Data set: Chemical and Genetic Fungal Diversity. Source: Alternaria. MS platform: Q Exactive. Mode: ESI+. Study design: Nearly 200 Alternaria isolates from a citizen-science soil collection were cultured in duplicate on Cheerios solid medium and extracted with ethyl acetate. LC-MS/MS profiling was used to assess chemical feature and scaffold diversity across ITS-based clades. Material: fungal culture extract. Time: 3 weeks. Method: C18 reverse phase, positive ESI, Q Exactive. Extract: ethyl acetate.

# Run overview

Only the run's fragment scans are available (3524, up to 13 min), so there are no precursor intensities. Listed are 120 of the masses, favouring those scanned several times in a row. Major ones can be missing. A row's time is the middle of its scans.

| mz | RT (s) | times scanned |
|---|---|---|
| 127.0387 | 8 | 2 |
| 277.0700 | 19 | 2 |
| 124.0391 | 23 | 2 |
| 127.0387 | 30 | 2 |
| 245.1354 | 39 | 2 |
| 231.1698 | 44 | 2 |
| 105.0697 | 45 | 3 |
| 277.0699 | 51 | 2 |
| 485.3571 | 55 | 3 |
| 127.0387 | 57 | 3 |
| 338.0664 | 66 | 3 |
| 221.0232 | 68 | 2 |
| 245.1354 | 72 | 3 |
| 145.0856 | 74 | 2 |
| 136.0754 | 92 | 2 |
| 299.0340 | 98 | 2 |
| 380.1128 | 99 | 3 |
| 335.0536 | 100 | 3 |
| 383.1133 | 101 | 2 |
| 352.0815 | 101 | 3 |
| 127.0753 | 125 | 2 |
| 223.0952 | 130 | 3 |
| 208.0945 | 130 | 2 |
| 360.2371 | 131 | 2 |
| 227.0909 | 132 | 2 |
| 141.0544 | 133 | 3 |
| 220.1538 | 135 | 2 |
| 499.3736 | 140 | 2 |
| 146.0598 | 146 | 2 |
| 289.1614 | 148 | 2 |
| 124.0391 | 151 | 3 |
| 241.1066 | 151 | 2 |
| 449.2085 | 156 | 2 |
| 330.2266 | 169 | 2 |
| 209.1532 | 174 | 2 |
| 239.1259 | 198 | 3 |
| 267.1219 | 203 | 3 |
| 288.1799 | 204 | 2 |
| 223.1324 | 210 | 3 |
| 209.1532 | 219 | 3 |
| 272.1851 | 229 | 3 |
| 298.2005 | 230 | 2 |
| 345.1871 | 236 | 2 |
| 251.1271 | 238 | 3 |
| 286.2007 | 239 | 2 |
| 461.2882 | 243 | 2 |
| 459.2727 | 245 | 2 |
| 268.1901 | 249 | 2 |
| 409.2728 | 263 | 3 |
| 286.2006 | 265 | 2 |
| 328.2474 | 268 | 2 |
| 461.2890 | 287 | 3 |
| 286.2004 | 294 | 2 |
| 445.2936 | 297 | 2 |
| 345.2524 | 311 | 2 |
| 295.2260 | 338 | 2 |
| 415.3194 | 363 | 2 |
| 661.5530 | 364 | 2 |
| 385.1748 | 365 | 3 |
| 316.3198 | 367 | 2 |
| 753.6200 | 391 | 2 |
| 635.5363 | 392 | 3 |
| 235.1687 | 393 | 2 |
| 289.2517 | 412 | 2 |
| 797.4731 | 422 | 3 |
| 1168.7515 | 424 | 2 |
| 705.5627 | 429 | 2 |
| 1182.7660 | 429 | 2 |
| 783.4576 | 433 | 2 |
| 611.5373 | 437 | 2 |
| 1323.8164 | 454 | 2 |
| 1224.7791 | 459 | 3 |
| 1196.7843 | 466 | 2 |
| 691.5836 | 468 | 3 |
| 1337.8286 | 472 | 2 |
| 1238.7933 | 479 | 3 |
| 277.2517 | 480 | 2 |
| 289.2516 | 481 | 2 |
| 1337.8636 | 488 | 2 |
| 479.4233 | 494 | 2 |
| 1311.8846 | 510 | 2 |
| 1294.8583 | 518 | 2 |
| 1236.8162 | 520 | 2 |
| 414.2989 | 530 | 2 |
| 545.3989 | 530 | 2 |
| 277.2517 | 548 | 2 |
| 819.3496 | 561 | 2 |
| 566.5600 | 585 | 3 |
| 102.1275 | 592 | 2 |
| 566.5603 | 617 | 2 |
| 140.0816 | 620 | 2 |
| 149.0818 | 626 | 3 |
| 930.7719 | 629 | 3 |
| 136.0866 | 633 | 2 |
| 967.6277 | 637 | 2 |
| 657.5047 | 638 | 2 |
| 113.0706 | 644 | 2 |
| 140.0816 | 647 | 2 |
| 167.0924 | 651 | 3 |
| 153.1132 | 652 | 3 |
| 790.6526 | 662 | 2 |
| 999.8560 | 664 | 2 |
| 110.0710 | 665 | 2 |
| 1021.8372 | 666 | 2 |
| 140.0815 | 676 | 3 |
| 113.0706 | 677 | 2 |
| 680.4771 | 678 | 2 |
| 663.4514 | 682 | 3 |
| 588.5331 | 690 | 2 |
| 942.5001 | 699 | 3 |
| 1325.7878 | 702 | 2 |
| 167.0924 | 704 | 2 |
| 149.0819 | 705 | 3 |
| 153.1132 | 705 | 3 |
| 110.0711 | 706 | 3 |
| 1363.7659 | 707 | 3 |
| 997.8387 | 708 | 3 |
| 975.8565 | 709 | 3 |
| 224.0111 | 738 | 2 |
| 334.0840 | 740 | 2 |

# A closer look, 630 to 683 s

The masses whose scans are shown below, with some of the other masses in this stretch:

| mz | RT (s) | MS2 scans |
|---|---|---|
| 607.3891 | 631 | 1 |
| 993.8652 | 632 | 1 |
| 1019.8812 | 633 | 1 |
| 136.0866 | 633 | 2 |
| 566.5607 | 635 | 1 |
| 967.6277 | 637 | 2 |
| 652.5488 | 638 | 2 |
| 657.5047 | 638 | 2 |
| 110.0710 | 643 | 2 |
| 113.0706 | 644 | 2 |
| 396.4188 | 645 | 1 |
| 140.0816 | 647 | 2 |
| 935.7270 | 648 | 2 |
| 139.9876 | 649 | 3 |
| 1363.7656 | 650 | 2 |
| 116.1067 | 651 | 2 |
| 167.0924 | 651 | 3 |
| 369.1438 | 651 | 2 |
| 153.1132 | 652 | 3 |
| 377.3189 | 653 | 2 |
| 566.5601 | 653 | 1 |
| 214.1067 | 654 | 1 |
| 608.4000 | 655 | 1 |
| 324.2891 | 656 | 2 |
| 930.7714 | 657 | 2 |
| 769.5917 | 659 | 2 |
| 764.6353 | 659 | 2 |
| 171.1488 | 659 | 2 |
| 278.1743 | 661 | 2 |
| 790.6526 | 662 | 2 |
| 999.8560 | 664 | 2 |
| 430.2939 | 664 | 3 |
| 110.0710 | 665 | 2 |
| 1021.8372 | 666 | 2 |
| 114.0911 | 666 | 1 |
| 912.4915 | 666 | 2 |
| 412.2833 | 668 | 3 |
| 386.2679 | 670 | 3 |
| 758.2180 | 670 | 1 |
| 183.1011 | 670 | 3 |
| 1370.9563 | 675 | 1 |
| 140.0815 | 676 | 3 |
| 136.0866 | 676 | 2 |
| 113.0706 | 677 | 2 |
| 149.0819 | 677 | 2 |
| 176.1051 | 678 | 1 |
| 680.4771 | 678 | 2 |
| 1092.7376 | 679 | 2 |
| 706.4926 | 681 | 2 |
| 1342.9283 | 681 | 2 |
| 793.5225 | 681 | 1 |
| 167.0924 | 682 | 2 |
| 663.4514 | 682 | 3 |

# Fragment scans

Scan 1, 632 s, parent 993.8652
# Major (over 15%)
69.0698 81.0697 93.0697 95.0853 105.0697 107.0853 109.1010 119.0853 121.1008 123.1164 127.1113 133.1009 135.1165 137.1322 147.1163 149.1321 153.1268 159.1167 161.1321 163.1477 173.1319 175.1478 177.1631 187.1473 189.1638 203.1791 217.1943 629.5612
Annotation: Fragments with one fitting formula: 173.1319 C13H17+, 163.1477 C12H19+, 161.1321 C12H17+, 159.1167 C12H15+, 153.1268 C10H17O+, 149.1321 C11H17+, 147.1163 C11H15+, 137.1322 C10H17+, 135.1165 C10H15+, 133.1009 C10H13+, 127.1113 C8H15O+, 119.0853 C9H11+, 109.1010 C8H13+, 107.0853 C8H11+, 105.0697 C8H9+, 95.0853 C7H11+, 93.0697 C7H9+, 81.0697 C6H9+, 69.0698 C5H9+.

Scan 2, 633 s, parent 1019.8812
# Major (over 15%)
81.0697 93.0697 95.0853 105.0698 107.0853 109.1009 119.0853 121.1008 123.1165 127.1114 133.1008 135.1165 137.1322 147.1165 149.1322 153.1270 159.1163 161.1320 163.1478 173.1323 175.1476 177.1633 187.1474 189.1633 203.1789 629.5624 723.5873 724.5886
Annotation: Fragments with one fitting formula: 173.1323 C13H17+, 163.1478 C12H19+, 161.1320 C12H17+, 159.1163 C12H15+, 153.1270 C10H17O+, 149.1322 C11H17+, 147.1165 C11H15+, 137.1322 C10H17+, 135.1165 C10H15+, 133.1008 C10H13+, 127.1114 C8H15O+, 119.0853 C9H11+, 109.1009 C8H13+, 107.0853 C8H11+, 105.0698 C8H9+, 95.0853 C7H11+, 93.0697 C7H9+, 81.0697 C6H9+.

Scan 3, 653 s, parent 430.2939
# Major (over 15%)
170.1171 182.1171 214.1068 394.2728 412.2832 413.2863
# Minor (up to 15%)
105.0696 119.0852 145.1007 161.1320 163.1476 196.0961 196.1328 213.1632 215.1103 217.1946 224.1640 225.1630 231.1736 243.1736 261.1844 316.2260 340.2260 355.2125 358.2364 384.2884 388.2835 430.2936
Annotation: Level 2: C26H39NO4 | [M+H]+ | CCC(C)c1c(O)c(C(=O)C2C3C(C)CC(C)CC3C=CC2C2(C)OC2C)c(O)n1C.
Fragment ions:
- 105.0696: C8H9+
- 119.0852: C9H11+
- 145.1007: C11H13+
- 161.1320: C12H17+
- 163.1476: C12H19+
- 170.1171: C9H16NO2+ (*c1c(O)c(C(C)CC)n(C)c1O)
- 182.1171: C10H16NO2+
- 196.0961: C10H14NO3+ (*C(=O)c1c(O)c(C(C)CC)n(C)c1O)
- 196.1328: C11H18NO2+
- 213.1632: C16H21+
- 214.1068: C10H16NO4+
- 217.1946: C16H25+
- 224.1640: C13H22NO2+
- 225.1630: C17H21+
- 231.1736: C16H23O+
- 243.1736: C17H23O+
- 261.1844: C17H25O2+ (*C(=O)C1C2C(C)CC(C)CC2C=CC1C1(C)OC1C)
- 316.2260: C20H30NO2+
- 340.2260: C22H30NO2+ (C4H10O2 lost)
- 358.2364: C22H32NO3+ (*C1C=CC2CC(C)CC(C)C2C1C(=O)c1c(O)c(C(C)CC)n(C)c1O)
- 384.2884: C25H38NO2+ (CH2O2 lost)
- 388.2835: C24H38NO3+ (C2H2O lost)
- 394.2728: C26H36NO2+ (2 H2O lost)
- 412.2832: C26H38NO3+ (H2O lost)
- 430.2936: C26H40NO4+ precursor

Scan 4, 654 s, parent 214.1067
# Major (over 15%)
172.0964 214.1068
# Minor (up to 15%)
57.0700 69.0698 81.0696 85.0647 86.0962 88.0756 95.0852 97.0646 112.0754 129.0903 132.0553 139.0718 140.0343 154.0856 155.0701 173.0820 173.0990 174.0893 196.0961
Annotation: The ion is C10H16NO4+. (p = 1.00).
Fragment ions:
- 57.0700: C4H9+
- 85.0647: C5H9O+
- 86.0962: C5H12N+
- 88.0756: C4H10NO+
- 140.0343: C6H6NO3+ (C4H10O lost)
- 155.0701: C8H11O3+ (C2H5NO lost)
- 172.0964: C8H14NO3+ (C2H2O lost)
- 196.0961: C10H14NO3+ (H2O lost)
- 214.1068: C10H16NO4+ precursor

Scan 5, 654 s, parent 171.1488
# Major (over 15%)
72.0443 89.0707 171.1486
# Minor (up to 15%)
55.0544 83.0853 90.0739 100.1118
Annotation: C9H19N2O+; most likely C9H18N2O as [M+H]+. No structure assigned. (p = 0.89).
Fragment ions:
- 55.0544: C4H7+
- 72.0443: C3H6NO+ (C6H13N lost)
- 83.0853: C6H11+ (C3H8N2O lost)
- 89.0707: C3H9N2O+ (C6H10 lost)
- 100.1118: C6H14N+ (C3H5NO lost)
- 171.1486: C9H19N2O+ precursor
Structure candidates for C9H18N2O [M+H]+, most likely first:
- 3-Cyclohexyl-1,1-dimethylurea, CN(C)C(=O)NC1CCCCC1: 28%
- none of these: 72%

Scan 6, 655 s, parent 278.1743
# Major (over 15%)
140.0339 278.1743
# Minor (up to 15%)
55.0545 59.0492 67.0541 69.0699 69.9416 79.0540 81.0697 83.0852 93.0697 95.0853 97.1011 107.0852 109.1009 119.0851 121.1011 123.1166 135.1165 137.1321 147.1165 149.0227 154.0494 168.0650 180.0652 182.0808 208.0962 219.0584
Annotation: C16H24NO3+; most likely C16H23NO3 as [M+H]+. No structure assigned. (p = 0.90).
Fragment ions:
- 55.0545: C4H7+
- 59.0492: C3H7O+
- 67.0541: C5H7+
- 69.0699: C5H9+
- 79.0540: C6H7+
- 81.0697: C6H9+
- 83.0852: C6H11+
- 93.0697: C7H9+
- 95.0853: C7H11+
- 97.1011: C7H13+
- 107.0852: C8H11+
- 109.1009: C8H13+
- 119.0851: C9H11+
- 135.1165: C10H15+
- 137.1321: C10H17+
- 140.0339: C6H6NO3+
- 147.1165: C11H15+
- 149.0227: C8H5O3+
- 154.0494: C7H8NO3+
- 168.0650: C8H10NO3+
- 180.0652: C9H10NO3+ (C7H14 lost)
- 182.0808: C9H12NO3+ (C7H12 lost)
- 208.0962: C11H14NO3+ (C5H10 lost)
- 278.1743: C16H24NO3+ precursor
Structure candidates for C16H23NO3 [M+H]+, most likely first:
- Cordypyridone B, C=CC1(C)CC(C)CC(C)C1c1c(O)ccn(O)c1=O: 33%
- CC1CC(C)C2c3c(ccn(O)c3=O)OC(C)C2(C)C1: 16%
- C=CCC1CC(C)CC(C)C1c1c(O)ccn(O)c1=O: 12%
- Hypocrellutin A, CC1CC(C)C2c3c(ccn(O)c3=O)OC(C)(C1)C2C: 10%
- none of these: 29%

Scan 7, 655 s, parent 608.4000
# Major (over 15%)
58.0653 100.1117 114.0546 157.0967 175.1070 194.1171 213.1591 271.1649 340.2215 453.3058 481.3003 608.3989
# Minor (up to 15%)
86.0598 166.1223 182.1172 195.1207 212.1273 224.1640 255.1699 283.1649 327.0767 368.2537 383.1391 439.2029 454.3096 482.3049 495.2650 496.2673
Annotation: C31H54N5O7+; most likely C31H53N5O7 as [M+H]+. No structure assigned. (p = 1.00). Likely class: Peptidomimetics.
Fragment ions:
- 58.0653: C3H8N+
- 86.0598: C4H8NO+
- 100.1117: C6H14N+
- 114.0546: C5H8NO2+
- 157.0967: C7H13N2O2+
- 166.1223: C10H16NO+
- 175.1070: C7H15N2O3+
- 182.1172: C10H16NO2+
- 194.1171: C11H16NO2+
- 212.1273: C11H18NO3+
- 213.1591: C11H21N2O2+
- 224.1640: C13H22NO2+
- 255.1699: C13H23N2O3+
- 271.1649: C13H23N2O4+
- 283.1649: C14H23N2O4+
- 340.2215: C17H30N3O4+
- 368.2537: C19H34N3O4+
- 453.3058: C23H41N4O5+
- 481.3003: C24H41N4O6+
- 608.3989: C31H54N5O7+ precursor
Structure candidates for C31H53N5O7 [M+H]+, most likely first:
- CCC(C)C1NC(=O)C2CCCN2C(=O)C(C(C)CC)OC(=O)CCNC(=O)C(C)N(C)C(=O)C(C(C)CC)N(C)C1=O: 7%
- CCC(C)C1N=C(O)C2CCCN2C(=O)C(CC(C)C)OC(=O)CCN=C(O)C(C)N(C)C(=O)C(C(C)CC)N(C)C1=O: 6%
- none of these: 87%

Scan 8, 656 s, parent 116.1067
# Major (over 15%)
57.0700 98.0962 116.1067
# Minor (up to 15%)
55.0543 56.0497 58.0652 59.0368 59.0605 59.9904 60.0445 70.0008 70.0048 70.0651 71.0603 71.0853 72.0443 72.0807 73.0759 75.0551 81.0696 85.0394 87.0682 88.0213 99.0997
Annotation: The ion is C6H14NO+. (p = 1.00).
Fragment ions:
- 55.0543: C4H7+ (C2H7NO lost)
- 56.0497: C3H6N+ (C3H8O lost)
- 57.0700: C4H9+ (C2H5NO lost)
- 58.0652: C3H8N+ (C3H6O lost)
- 60.0445: C2H6NO+ (C4H8 lost)
- 70.0651: C4H8N+ (C2H6O lost)
- 71.0853: C5H11+ (CH3NO lost)
- 72.0443: C3H6NO+ (C3H8 lost)
- 72.0807: C4H10N+ (C2H4O lost)
- 81.0696: C6H9+ (H2O + NH3 lost)
- 98.0962: C6H12N+ (H2O lost)
- 116.1067: C6H14NO+ precursor

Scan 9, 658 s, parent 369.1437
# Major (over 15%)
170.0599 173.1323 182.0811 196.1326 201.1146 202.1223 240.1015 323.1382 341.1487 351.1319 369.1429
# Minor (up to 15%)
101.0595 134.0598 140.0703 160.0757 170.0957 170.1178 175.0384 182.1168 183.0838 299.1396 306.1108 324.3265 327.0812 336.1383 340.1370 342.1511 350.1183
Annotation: C20H21N2O5+; most likely C20H20N2O5 as [M+H]+. No structure assigned. (p = 0.95).
Fragment ions:
- 101.0595: C5H9O2+
- 134.0598: C8H8NO+
- 140.0703: C7H10NO2+
- 160.0757: C10H10NO+
- 170.0599: C11H8NO+
- 170.0957: C12H12N+
- 173.1323: C13H17+
- 182.0811: C9H12NO3+
- 201.1146: C13H15NO+•
- 202.1223: C13H16NO+
- 240.1015: C15H14NO2+
- 323.1382: C19H19N2O3+ (CH2O2 lost)
- 341.1487: C19H21N2O4+ (CO lost)
- 351.1319: C20H19N2O4+ (H2O lost)
- 369.1429: C20H21N2O5+ precursor

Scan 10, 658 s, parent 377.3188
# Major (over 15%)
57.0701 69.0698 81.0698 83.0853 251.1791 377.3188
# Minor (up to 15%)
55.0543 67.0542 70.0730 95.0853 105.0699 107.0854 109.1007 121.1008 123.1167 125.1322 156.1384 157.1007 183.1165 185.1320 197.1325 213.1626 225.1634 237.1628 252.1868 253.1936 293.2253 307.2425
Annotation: The ion is C28H41+. (p = 1.00).
Fragment ions:
- 55.0543: C4H7+
- 57.0701: C4H9+
- 69.0698: C5H9+
- 81.0698: C6H9+
- 83.0853: C6H11+
- 95.0853: C7H11+
- 109.1007: C8H13+
- 125.1322: C9H17+
- 157.1007: C12H13+
- 183.1165: C14H15+
- 251.1791: C19H23+
- 253.1936: C19H25+
- 293.2253: C22H29+ (C6H12 lost)
- 377.3188: C28H41+ precursor

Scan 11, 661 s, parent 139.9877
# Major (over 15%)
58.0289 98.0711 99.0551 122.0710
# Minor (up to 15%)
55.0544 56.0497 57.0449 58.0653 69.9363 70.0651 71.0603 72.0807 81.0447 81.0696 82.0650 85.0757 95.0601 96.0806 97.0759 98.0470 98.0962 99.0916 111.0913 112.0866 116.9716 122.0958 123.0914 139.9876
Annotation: Not annotated.

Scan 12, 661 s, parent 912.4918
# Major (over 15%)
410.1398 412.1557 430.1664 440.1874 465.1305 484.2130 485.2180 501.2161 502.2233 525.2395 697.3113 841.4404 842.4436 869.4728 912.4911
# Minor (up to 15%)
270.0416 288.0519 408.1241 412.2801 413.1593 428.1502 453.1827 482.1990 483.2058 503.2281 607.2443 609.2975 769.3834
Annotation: Unknown.

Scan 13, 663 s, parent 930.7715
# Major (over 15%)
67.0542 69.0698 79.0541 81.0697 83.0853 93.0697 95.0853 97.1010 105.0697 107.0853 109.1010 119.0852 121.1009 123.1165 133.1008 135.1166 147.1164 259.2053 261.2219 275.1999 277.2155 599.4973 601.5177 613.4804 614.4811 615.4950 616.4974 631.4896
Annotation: C57H104NO8+; most likely C57H100O8 as [M+NH4]+. No structure assigned. (p = 0.88).
Fragment ions:
- 67.0542: C5H7+
- 69.0698: C5H9+
- 79.0541: C6H7+
- 81.0697: C6H9+
- 83.0853: C6H11+
- 93.0697: C7H9+
- 95.0853: C7H11+
- 97.1010: C7H13+
- 105.0697: C8H9+
- 107.0853: C8H11+
- 109.1010: C8H13+
- 119.0852: C9H11+
- 133.1008: C10H13+
- 135.1166: C10H15+
- 147.1164: C11H15+
- 259.2053: C18H27O+
- 275.1999: C18H27O2+
- 277.2155: C18H29O2+
- 601.5177: C39H69O4+
- 613.4804: C39H65O5+
- 615.4950: C39H67O5+
- 631.4896: C39H67O6+

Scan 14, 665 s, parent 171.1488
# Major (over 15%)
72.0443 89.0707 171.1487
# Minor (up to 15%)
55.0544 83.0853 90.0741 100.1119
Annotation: C9H19N2O+; most likely C9H18N2O as [M+H]+. No structure assigned. (p = 0.89).
Fragment ions:
- 55.0544: C4H7+
- 72.0443: C3H6NO+ (C6H13N lost)
- 83.0853: C6H11+ (C3H8N2O lost)
- 89.0707: C3H9N2O+ (C6H10 lost)
- 100.1119: C6H14N+ (C3H5NO lost)
- 171.1487: C9H19N2O+ precursor
Structure candidates for C9H18N2O [M+H]+, most likely first:
- 3-Cyclohexyl-1,1-dimethylurea, CN(C)C(=O)NC1CCCCC1: 28%
- none of these: 72%

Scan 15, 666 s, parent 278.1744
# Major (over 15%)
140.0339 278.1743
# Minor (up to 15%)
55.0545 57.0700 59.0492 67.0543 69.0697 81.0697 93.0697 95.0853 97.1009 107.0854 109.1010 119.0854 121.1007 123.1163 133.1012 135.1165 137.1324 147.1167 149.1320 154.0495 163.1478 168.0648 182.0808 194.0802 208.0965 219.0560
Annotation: C16H24NO3+; most likely C16H23NO3 as [M+H]+. No structure assigned. (p = 0.90).
Fragment ions:
- 55.0545: C4H7+
- 57.0700: C4H9+
- 59.0492: C3H7O+
- 67.0543: C5H7+
- 69.0697: C5H9+
- 81.0697: C6H9+
- 93.0697: C7H9+
- 95.0853: C7H11+
- 97.1009: C7H13+
- 107.0854: C8H11+
- 109.1010: C8H13+
- 119.0854: C9H11+
- 133.1012: C10H13+
- 135.1165: C10H15+
- 137.1324: C10H17+
- 140.0339: C6H6NO3+
- 147.1167: C11H15+
- 149.1320: C11H17+
- 154.0495: C7H8NO3+
- 163.1478: C12H19+
- 168.0648: C8H10NO3+
- 182.0808: C9H12NO3+ (C7H12 lost)
- 194.0802: C10H12NO3+ (C6H12 lost)
- 208.0965: C11H14NO3+ (C5H10 lost)
- 278.1743: C16H24NO3+ precursor
Structure candidates for C16H23NO3 [M+H]+, most likely first:
- Cordypyridone B, C=CC1(C)CC(C)CC(C)C1c1c(O)ccn(O)c1=O: 33%
- CC1CC(C)C2c3c(ccn(O)c3=O)OC(C)C2(C)C1: 16%
- C=CCC1CC(C)CC(C)C1c1c(O)ccn(O)c1=O: 12%
- Hypocrellutin A, CC1CC(C)C2c3c(ccn(O)c3=O)OC(C)(C1)C2C: 10%
- none of these: 29%

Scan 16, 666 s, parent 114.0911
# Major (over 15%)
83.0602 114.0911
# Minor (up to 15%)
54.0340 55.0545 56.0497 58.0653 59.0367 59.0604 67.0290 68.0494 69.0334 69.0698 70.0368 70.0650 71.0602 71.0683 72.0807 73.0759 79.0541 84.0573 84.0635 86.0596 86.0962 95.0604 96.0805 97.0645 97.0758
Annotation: C6H12NO+; most likely C6H11NO as [M+H]+. No structure assigned.

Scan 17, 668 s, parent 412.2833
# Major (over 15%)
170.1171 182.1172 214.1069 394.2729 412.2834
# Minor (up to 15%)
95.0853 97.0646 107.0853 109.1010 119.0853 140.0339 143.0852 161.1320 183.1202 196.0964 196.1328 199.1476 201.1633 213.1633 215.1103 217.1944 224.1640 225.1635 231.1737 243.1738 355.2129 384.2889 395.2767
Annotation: The ion is C26H38NO3+. (p = 0.99).
Fragment ions:
- 95.0853: C7H11+
- 97.0646: C6H9O+
- 109.1010: C8H13+
- 119.0853: C9H11+
- 143.0852: C11H11+
- 170.1171: C9H16NO2+
- 182.1172: C10H16NO2+
- 196.0964: C10H14NO3+
- 196.1328: C11H18NO2+
- 201.1633: C15H21+
- 213.1633: C16H21+
- 217.1944: C16H25+
- 224.1640: C13H22NO2+
- 225.1635: C17H21+
- 231.1737: C16H23O+
- 384.2889: C25H38NO2+ (CO lost)
- 394.2729: C26H36NO2+ (H2O lost)
- 412.2834: C26H38NO3+ precursor

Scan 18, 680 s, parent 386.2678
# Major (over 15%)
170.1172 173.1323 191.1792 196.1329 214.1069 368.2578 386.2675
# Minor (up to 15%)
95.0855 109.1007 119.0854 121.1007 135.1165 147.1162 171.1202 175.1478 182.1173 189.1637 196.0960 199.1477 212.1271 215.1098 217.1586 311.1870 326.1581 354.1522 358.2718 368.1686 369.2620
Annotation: C24H36NO3+; most likely C24H35NO3 as [M+H]+. No structure assigned. (p = 0.92).
Fragment ions:
- 95.0855: C7H11+
- 119.0854: C9H11+
- 135.1165: C10H15+
- 147.1162: C11H15+
- 170.1172: C9H16NO2+
- 173.1323: C13H17+
- 175.1478: C13H19+
- 182.1173: C10H16NO2+
- 189.1637: C14H21+
- 191.1792: C14H23+
- 196.0960: C10H14NO3+
- 196.1329: C11H18NO2+
- 199.1477: C15H19+
- 217.1586: C15H21O+
- 358.2718: C23H36NO2+ (CO lost)
- 368.2578: C24H34NO2+ (H2O lost)
- 386.2675: C24H36NO3+ precursor

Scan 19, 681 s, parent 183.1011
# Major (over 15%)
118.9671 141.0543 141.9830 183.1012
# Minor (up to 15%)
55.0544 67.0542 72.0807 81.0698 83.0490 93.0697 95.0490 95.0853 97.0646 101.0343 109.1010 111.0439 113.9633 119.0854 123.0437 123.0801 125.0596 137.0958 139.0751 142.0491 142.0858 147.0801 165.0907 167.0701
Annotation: C10H15O3+; most likely C10H14O3 as [M+H]+. No structure assigned. (p = 0.76).
Fragment ions:
- 55.0544: C4H7+
- 67.0542: C5H7+
- 81.0698: C6H9+
- 83.0490: C5H7O+
- 93.0697: C7H9+ (C3H6O3 lost)
- 95.0490: C6H7O+ (C4H8O2 lost)
- 95.0853: C7H11+ (C3H4O3 lost)
- 97.0646: C6H9O+ (C4H6O2 lost)
- 109.1010: C8H13+ (C2H2O3 lost)
- 111.0439: C6H7O2+ (C4H8O lost)
- 119.0854: C9H11+ (CH2O2 + H2O lost)
- 123.0437: C7H7O2+ (C3H8O lost)
- 123.0801: C8H11O+ (C2H4O2 lost)
- 125.0596: C7H9O2+ (C3H6O lost)
- 137.0958: C9H13O+ (CH2O2 lost)
- 139.0751: C8H11O2+ (C2H4O lost)
- 141.0543: C7H9O3+ (C3H6 lost)
- 147.0801: C10H11O+ (2 H2O lost)
- 165.0907: C10H13O2+ (H2O lost)
- 167.0701: C9H11O3+ (CH4 lost)
- 183.1012: C10H15O3+ precursor

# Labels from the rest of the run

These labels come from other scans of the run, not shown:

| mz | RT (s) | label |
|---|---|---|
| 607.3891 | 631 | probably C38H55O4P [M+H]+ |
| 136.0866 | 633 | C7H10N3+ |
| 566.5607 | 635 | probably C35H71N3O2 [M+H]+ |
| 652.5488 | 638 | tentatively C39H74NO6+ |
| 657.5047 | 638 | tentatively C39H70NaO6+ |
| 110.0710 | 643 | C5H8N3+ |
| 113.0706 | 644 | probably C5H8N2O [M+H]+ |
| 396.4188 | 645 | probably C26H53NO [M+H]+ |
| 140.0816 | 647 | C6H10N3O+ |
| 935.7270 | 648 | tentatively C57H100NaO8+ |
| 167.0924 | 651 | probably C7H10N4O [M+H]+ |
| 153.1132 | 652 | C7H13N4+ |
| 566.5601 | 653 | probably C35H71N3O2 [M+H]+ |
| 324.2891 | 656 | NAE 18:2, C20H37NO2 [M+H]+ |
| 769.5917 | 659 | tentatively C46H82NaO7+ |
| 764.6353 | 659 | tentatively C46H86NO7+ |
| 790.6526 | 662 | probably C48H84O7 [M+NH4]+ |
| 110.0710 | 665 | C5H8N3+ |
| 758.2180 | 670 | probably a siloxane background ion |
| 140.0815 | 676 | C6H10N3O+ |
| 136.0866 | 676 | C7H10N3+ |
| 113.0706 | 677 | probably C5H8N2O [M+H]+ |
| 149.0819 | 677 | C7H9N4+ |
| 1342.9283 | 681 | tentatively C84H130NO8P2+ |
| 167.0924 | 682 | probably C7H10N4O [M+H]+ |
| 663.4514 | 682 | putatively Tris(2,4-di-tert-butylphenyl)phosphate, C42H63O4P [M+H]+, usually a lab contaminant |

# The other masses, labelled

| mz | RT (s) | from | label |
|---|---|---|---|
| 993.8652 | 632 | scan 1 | unknown |
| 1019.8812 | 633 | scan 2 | unknown |
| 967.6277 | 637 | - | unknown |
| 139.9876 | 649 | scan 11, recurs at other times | unknown (perhaps background, or a peak's tail) |
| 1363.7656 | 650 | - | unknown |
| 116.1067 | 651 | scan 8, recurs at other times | C6H14NO+ (perhaps background, or a peak's tail) |
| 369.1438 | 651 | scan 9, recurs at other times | probably C20H20N2O5 [M+H]+ (perhaps background, or a peak's tail) |
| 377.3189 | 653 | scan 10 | C28H41+ |
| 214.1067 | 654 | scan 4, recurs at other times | C10H16NO4+ (perhaps background, or a peak's tail) |
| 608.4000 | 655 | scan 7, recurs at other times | probably C31H53N5O7 [M+H]+ (perhaps background, or a peak's tail) |
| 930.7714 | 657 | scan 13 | probably C57H100O8 [M+NH4]+ |
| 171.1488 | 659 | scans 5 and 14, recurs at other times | probably C9H18N2O [M+H]+ (perhaps background, or a peak's tail) |
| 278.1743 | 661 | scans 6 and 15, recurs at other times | probably C16H23NO3 [M+H]+ (perhaps background, or a peak's tail) |
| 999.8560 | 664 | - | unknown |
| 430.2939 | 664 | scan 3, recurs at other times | putatively CCC(C)c1c(O)c(C(=O)C2C3C(C)CC(C)CC3C=CC2C2(C)OC2C)c(O)n1C, C26H39NO4 [M+H]+ (perhaps background, or a peak's tail) |
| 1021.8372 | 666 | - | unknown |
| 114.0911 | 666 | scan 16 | probably C6H11NO [M+H]+ |
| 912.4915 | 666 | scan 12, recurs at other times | unknown (perhaps background, or a peak's tail) |
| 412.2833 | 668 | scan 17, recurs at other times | C26H38NO3+ (perhaps background, or a peak's tail) |
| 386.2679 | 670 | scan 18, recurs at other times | probably C24H35NO3 [M+H]+ (perhaps background, or a peak's tail) |
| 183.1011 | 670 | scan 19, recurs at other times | probably C10H14O3 [M+H]+ (perhaps background, or a peak's tail) |
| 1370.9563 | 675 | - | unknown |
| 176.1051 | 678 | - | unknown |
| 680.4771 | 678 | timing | probably [M+NH4]+ of the molecule that gives 663.4514 (putatively Tris(2,4-di-tert-butylphenyl)phosphate), usually a lab contaminant |
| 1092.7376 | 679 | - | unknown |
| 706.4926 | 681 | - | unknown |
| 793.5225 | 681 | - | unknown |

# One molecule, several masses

- At 682 s, 2 masses probably come from one molecule, putatively Tris(2,4-di-tert-butylphenyl)phosphate (C42H63O4P), usually a lab contaminant: 663.4514 [M+H]+ and 680.4771 [M+NH4]+.